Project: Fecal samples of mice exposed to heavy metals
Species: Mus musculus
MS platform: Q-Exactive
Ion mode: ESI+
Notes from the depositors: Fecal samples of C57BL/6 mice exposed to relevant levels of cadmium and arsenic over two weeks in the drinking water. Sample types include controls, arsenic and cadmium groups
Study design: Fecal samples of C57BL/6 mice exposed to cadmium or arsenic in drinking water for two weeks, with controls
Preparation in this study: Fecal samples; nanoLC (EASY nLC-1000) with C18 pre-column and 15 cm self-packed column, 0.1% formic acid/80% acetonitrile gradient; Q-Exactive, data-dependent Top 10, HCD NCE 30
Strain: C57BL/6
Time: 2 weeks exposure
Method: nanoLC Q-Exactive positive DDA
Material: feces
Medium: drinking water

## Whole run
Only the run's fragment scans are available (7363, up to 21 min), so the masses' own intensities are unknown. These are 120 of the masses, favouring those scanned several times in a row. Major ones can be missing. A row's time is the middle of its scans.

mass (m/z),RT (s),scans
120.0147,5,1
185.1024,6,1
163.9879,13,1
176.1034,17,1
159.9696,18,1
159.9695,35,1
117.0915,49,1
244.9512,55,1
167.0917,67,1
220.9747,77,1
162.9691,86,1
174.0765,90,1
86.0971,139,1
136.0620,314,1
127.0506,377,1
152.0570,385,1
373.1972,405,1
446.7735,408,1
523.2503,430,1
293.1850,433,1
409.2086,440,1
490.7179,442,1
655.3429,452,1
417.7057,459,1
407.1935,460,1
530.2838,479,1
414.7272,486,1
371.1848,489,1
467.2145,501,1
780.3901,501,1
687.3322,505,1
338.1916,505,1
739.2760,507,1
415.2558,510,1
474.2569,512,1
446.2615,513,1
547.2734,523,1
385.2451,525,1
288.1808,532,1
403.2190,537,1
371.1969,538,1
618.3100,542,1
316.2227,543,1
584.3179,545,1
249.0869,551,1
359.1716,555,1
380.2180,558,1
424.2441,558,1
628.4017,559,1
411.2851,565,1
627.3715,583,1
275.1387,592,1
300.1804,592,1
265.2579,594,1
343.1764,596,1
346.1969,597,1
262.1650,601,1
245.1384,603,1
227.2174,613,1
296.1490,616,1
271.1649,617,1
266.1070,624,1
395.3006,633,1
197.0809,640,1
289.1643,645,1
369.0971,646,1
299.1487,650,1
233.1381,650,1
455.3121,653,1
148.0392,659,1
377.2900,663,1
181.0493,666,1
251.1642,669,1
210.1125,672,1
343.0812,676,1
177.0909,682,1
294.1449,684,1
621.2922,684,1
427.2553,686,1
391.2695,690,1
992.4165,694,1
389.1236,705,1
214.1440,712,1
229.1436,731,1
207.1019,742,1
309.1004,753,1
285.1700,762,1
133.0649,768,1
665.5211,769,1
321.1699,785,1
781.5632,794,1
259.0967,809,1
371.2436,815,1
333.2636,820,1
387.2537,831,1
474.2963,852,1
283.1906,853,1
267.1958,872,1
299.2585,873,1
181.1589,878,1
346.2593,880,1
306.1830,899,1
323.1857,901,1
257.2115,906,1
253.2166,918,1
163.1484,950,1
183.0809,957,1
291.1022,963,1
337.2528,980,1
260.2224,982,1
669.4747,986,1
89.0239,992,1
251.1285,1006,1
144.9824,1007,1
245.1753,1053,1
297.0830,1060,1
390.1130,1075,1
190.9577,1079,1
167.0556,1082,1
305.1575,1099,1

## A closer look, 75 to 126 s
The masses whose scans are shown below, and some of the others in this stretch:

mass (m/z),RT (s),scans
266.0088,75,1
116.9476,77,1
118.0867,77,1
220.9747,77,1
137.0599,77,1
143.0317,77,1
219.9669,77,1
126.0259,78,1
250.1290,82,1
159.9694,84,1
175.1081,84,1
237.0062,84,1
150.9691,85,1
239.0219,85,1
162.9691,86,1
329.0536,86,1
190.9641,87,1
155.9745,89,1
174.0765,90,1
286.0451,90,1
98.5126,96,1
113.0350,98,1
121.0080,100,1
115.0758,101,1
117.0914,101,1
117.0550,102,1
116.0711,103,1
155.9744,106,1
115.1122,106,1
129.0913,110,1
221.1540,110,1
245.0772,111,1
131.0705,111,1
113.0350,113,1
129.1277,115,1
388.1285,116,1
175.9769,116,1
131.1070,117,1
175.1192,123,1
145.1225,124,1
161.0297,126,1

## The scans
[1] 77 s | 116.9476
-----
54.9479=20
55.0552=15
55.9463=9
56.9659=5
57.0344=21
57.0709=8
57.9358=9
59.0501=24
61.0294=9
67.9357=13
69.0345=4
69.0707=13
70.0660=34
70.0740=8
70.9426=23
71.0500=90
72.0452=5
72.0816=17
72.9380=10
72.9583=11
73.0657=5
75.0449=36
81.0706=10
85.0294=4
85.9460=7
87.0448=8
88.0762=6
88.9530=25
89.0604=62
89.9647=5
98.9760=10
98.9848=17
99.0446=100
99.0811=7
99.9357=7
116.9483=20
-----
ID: Mass differences fit CO to 88.9530, CO2 to 72.9583, CH2O2 to 70.9426.

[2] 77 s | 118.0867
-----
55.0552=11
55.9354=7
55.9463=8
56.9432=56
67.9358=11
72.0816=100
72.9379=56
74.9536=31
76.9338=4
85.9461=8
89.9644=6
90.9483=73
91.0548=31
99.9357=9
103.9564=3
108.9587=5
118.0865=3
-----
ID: The ion is C5H12NO2+. Much of the strong signal is not assigned to this ion.

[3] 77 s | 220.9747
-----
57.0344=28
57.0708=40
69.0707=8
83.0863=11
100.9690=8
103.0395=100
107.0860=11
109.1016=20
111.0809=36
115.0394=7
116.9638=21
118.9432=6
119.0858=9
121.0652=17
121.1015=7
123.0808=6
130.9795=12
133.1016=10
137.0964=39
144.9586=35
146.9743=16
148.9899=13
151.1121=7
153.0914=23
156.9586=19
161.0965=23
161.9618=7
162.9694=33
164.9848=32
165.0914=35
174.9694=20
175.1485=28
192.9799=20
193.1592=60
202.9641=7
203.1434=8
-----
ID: Mass differences fit CO to 192.9799, CH2O2 to 174.9694, CH2O2 + H2O to 156.9586, C2H2O3 to 146.9743.

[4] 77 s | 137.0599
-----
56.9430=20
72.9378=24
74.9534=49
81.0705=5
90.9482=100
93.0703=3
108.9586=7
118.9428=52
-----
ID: Likely inorganic or metal-containing ion.

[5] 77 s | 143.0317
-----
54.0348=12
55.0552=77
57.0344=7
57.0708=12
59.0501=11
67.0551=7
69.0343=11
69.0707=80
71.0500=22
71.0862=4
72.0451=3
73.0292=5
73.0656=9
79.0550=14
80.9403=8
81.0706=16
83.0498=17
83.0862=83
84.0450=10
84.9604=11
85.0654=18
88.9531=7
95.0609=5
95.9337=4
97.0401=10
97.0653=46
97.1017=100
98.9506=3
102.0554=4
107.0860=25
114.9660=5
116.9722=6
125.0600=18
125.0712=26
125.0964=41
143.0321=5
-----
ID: Best ion formula, uncertain: C4H8NaO4+. Much of the strong signal is not assigned to this ion.

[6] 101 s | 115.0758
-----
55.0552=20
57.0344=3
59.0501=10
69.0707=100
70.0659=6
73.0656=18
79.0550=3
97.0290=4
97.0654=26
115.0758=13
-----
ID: Ion C6H11O2+, likely [M+H]+ of C6H10O2; structure open.
Peak assignments:
- 115.0758 = C6H11O2+ precursor
- 97.0654 = C6H9O+
- 73.0656 = C4H9O+
- 69.0707 = C5H9+
- 59.0501 = C3H7O+
- 55.0552 = C4H7+

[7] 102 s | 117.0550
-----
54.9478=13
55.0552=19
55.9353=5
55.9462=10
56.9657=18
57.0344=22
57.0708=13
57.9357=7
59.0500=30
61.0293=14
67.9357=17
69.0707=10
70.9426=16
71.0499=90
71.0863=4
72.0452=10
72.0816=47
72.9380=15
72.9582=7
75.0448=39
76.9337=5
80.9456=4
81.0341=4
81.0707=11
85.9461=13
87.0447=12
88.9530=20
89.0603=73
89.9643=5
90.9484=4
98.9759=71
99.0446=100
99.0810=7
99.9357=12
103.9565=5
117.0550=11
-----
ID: Ion C5H9O3+, likely [M+H]+ of C5H8O3; structure open.
Structure candidates for C5H8O3 [M+H]+, most likely first:
- Levulinic acid, CC(=O)CCC(=O)O 0.13
- 5-hydroxypentane-2,3-dione, CC(=O)C(=O)CCO 0.03
- none of these 0.84
Peak assignments:
- 117.0550 = C5H9O3+ precursor
- 99.0446 = C5H7O2+
- 89.0603 = C4H9O2+
- 87.0447 = C4H7O2+
- 75.0448 = C3H7O2+
- 71.0499 = C4H7O+
- 61.0293 = C2H5O2+
- 59.0500 = C3H7O+
- 57.0344 = C3H5O+
- 55.0552 = C4H7+

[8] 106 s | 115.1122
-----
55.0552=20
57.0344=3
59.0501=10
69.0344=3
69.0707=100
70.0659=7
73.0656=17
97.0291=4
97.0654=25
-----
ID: Ion C7H15O+, likely [M+H]+ of C7H14O; structure open.
Peak assignments:
- 73.0656 = C4H9O+
- 69.0707 = C5H9+
- 59.0501 = C3H7O+
- 55.0552 = C4H7+

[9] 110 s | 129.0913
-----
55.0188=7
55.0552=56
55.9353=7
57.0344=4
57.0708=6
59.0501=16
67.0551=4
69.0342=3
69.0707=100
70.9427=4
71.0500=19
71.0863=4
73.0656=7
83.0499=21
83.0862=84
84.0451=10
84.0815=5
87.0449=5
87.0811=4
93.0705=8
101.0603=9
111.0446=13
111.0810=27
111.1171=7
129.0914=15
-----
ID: Ion C7H13O2+, likely [M+H]+ of C7H12O2; structure open.
Peak assignments:
- 129.0914 = C7H13O2+ precursor
- 111.0810 = C7H11O+
- 101.0603 = C5H9O2+
- 93.0705 = C7H9+
- 87.0811 = C5H11O+
- 87.0449 = C4H7O2+
- 83.0862 = C6H11+
- 83.0499 = C5H7O+
- 73.0656 = C4H9O+
- 71.0863 = C5H11+
- 71.0500 = C4H7O+
- 69.0707 = C5H9+
- 59.0501 = C3H7O+
- 57.0708 = C4H9+
- 57.0344 = C3H5O+
- 55.0552 = C4H7+
- 55.0188 = C3H3O+

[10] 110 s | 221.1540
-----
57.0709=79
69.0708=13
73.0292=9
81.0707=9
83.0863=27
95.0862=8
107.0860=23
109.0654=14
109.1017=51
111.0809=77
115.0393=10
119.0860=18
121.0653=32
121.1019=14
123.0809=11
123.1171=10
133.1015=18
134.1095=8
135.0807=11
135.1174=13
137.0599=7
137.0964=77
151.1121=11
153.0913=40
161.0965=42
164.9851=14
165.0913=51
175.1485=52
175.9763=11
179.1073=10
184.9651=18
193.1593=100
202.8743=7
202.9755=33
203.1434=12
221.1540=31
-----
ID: The ion is C14H21O2+.
Peak assignments:
- 221.1540 = C14H21O2+ precursor
- 203.1434 = C14H19O+
- 193.1593 = C13H21O+
- 179.1073 = C11H15O2+
- 175.1485 = C13H19+
- 165.0913 = C10H13O2+
- 161.0965 = C11H13O+
- 153.0913 = C9H13O2+
- 151.1121 = C10H15O+
- 137.0964 = C9H13O+
- 137.0599 = C8H9O2+
- 135.1174 = C10H15+
- 135.0807 = C9H11O+
- 133.1015 = C10H13+
- 123.1171 = C9H15+
- 123.0809 = C8H11O+
- 121.1019 = C9H13+
- 121.0653 = C8H9O+
- 119.0860 = C9H11+
- 111.0809 = C7H11O+
- 109.1017 = C8H13+
- 109.0654 = C7H9O+
- 107.0860 = C8H11+
- 95.0862 = C7H11+
- 83.0863 = C6H11+
- 81.0707 = C6H9+
- 73.0292 = C3H5O2+
- 69.0708 = C5H9+
- 57.0709 = C4H9+

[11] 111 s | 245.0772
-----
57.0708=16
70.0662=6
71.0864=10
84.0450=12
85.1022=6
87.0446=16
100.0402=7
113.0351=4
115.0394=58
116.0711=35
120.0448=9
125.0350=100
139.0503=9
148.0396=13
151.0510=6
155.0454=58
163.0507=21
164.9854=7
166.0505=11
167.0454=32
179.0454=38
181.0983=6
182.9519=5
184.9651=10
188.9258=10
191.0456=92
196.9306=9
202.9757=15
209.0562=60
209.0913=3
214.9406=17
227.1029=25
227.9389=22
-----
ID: Formula C9H12N2O6, ion [M+H]+. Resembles Pseudouridine (OCC1OC(c2cnc(O)nc2O)C(O)C1O) but not peak for peak; possibly an isomer.
Peak assignments:
- 209.0562 = C9H9N2O4+
- 191.0456 = C9H7N2O3+
- 179.0454 = C8H7N2O3+
- 167.0454 = C7H7N2O3+
- 166.0505 = C8H8NO3+
- 163.0507 = C8H7N2O2+
- 155.0454 = C6H7N2O3+
- 151.0510 = C7H7N2O2+
- 148.0396 = C8H6NO2+
- 139.0503 = C6H7N2O2+
- 125.0350 = C5H5N2O2+
- 120.0448 = C7H6NO+
- 100.0402 = C4H6NO2+
- 84.0450 = C4H6NO+

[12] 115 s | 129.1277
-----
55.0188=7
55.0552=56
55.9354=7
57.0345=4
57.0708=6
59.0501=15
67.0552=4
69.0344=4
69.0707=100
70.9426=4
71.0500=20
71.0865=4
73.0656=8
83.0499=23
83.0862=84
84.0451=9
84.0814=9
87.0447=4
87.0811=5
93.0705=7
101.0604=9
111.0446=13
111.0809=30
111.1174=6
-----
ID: Ion C8H17O+, likely [M+H]+ of C8H16O; structure open.
Structure candidates for C8H16O [M+H]+, most likely first:
- 1-Octen-3-ol, C=CC(O)CCCCC 0.11
- 3,4-dimethylhexanal, CCC(C)C(C)CC=O 0.03
- none of these 0.86
Peak assignments:
- 111.1174 = C8H15+
- 87.0811 = C5H11O+
- 83.0862 = C6H11+
- 73.0656 = C4H9O+
- 71.0500 = C4H7O+
- 69.0707 = C5H9+
- 67.0552 = C5H7+
- 59.0501 = C3H7O+
- 57.0708 = C4H9+
- 55.0552 = C4H7+

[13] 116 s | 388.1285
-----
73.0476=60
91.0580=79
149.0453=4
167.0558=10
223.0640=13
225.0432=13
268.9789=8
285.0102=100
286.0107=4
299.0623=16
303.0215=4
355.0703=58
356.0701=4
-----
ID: Likely siloxane background ion.

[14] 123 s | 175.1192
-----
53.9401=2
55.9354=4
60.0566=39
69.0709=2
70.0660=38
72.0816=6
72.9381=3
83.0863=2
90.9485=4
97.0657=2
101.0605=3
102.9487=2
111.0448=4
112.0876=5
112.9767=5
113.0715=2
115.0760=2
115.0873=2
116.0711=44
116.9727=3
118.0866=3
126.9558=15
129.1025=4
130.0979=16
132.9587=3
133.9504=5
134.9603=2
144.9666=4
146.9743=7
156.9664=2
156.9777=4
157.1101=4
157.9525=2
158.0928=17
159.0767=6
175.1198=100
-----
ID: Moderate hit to Arginine, OC(=O)C(N)CCCNC(=N)N; C6H14N4O2 as [M+H]+. The formula is firmer than the structure.
Peak assignments:
- 175.1198 = C6H15N4O2+ precursor
- 158.0928 = C6H12N3O2+
- 157.1101 = C6H13N4O+
- 130.0979 = C5H12N3O+
- 116.0711 = C5H10NO2+
- 115.0873 = C5H11N2O+
- 113.0715 = C5H9N2O+
- 112.0876 = C5H10N3+
- 72.0816 = C4H10N+
- 70.0660 = C4H8N+

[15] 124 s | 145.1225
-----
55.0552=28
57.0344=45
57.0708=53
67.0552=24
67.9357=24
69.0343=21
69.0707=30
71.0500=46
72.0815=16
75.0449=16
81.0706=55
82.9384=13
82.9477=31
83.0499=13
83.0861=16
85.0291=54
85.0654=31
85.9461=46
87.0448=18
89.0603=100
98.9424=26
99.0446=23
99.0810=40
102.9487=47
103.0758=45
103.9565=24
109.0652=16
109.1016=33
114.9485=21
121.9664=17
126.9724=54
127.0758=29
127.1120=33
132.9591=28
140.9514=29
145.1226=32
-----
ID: Ion C8H17O2+, likely [M+H]+ of C8H16O2; structure open.
Structure candidates for C8H16O2 [M+H]+, most likely first:
- octanoate, CCCCCCCC(=O)O 0.25
- 5-Methylheptanoic acid, CCC(C)CCCC(=O)O 0.05
- none of these 0.70
Peak assignments:
- 145.1226 = C8H17O2+ precursor
- 127.1120 = C8H15O+
- 109.1016 = C8H13+
- 103.0758 = C5H11O2+
- 99.0810 = C6H11O+
- 87.0448 = C4H7O2+
- 85.0654 = C5H9O+
- 83.0861 = C6H11+
- 83.0499 = C5H7O+
- 81.0706 = C6H9+
- 75.0449 = C3H7O2+
- 71.0500 = C4H7O+
- 69.0707 = C5H9+
- 69.0343 = C4H5O+
- 67.0552 = C5H7+
- 57.0708 = C4H9+
- 57.0344 = C3H5O+
- 55.0552 = C4H7+

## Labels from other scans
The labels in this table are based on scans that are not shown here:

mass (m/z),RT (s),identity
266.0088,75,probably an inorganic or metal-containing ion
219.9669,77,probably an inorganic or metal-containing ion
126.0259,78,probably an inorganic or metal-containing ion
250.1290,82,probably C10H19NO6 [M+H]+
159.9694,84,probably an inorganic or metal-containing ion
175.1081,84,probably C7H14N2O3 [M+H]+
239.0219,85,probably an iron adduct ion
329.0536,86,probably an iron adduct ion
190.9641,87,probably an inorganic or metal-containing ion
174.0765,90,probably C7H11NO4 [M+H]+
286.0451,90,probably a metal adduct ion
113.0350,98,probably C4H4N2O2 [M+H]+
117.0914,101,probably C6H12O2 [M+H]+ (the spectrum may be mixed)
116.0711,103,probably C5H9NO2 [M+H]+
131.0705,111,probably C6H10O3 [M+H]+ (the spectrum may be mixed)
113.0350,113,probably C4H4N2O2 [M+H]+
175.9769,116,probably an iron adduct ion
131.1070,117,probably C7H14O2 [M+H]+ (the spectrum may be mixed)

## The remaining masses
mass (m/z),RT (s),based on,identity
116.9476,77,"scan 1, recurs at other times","not assigned (perhaps background, or a peak's tail)"
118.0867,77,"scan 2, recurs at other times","probably C5H12NO2+ (the spectrum may be mixed) (perhaps background, or a peak's tail)"
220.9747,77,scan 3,not assigned
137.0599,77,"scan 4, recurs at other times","probably an inorganic or metal-containing ion (perhaps background, or a peak's tail)"
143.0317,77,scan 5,tentatively C4H8NaO4+ (the spectrum may be mixed)
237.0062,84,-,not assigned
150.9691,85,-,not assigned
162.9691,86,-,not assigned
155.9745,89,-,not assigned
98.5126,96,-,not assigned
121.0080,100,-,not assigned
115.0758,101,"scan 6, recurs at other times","probably C6H10O2 [M+H]+ (perhaps background, or a peak's tail)"
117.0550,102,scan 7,probably C5H8O3 [M+H]+
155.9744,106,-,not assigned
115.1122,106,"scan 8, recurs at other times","probably C7H14O [M+H]+ (perhaps background, or a peak's tail)"
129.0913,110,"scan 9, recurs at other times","probably C7H12O2 [M+H]+ (perhaps background, or a peak's tail)"
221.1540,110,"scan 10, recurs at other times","C14H21O2+ (perhaps background, or a peak's tail)"
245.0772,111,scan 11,"tentatively Pseudouridine or an isomer, C9H12N2O6 [M+H]+"
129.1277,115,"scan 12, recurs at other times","probably C8H16O [M+H]+ (perhaps background, or a peak's tail)"
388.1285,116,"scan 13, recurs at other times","probably a siloxane background ion (perhaps background, or a peak's tail)"
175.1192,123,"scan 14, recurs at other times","tentatively Arginine or an isomer, C6H14N4O2 [M+H]+ (perhaps background, or a peak's tail)"
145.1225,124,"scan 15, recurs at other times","probably C8H16O2 [M+H]+ (perhaps background, or a peak's tail)"
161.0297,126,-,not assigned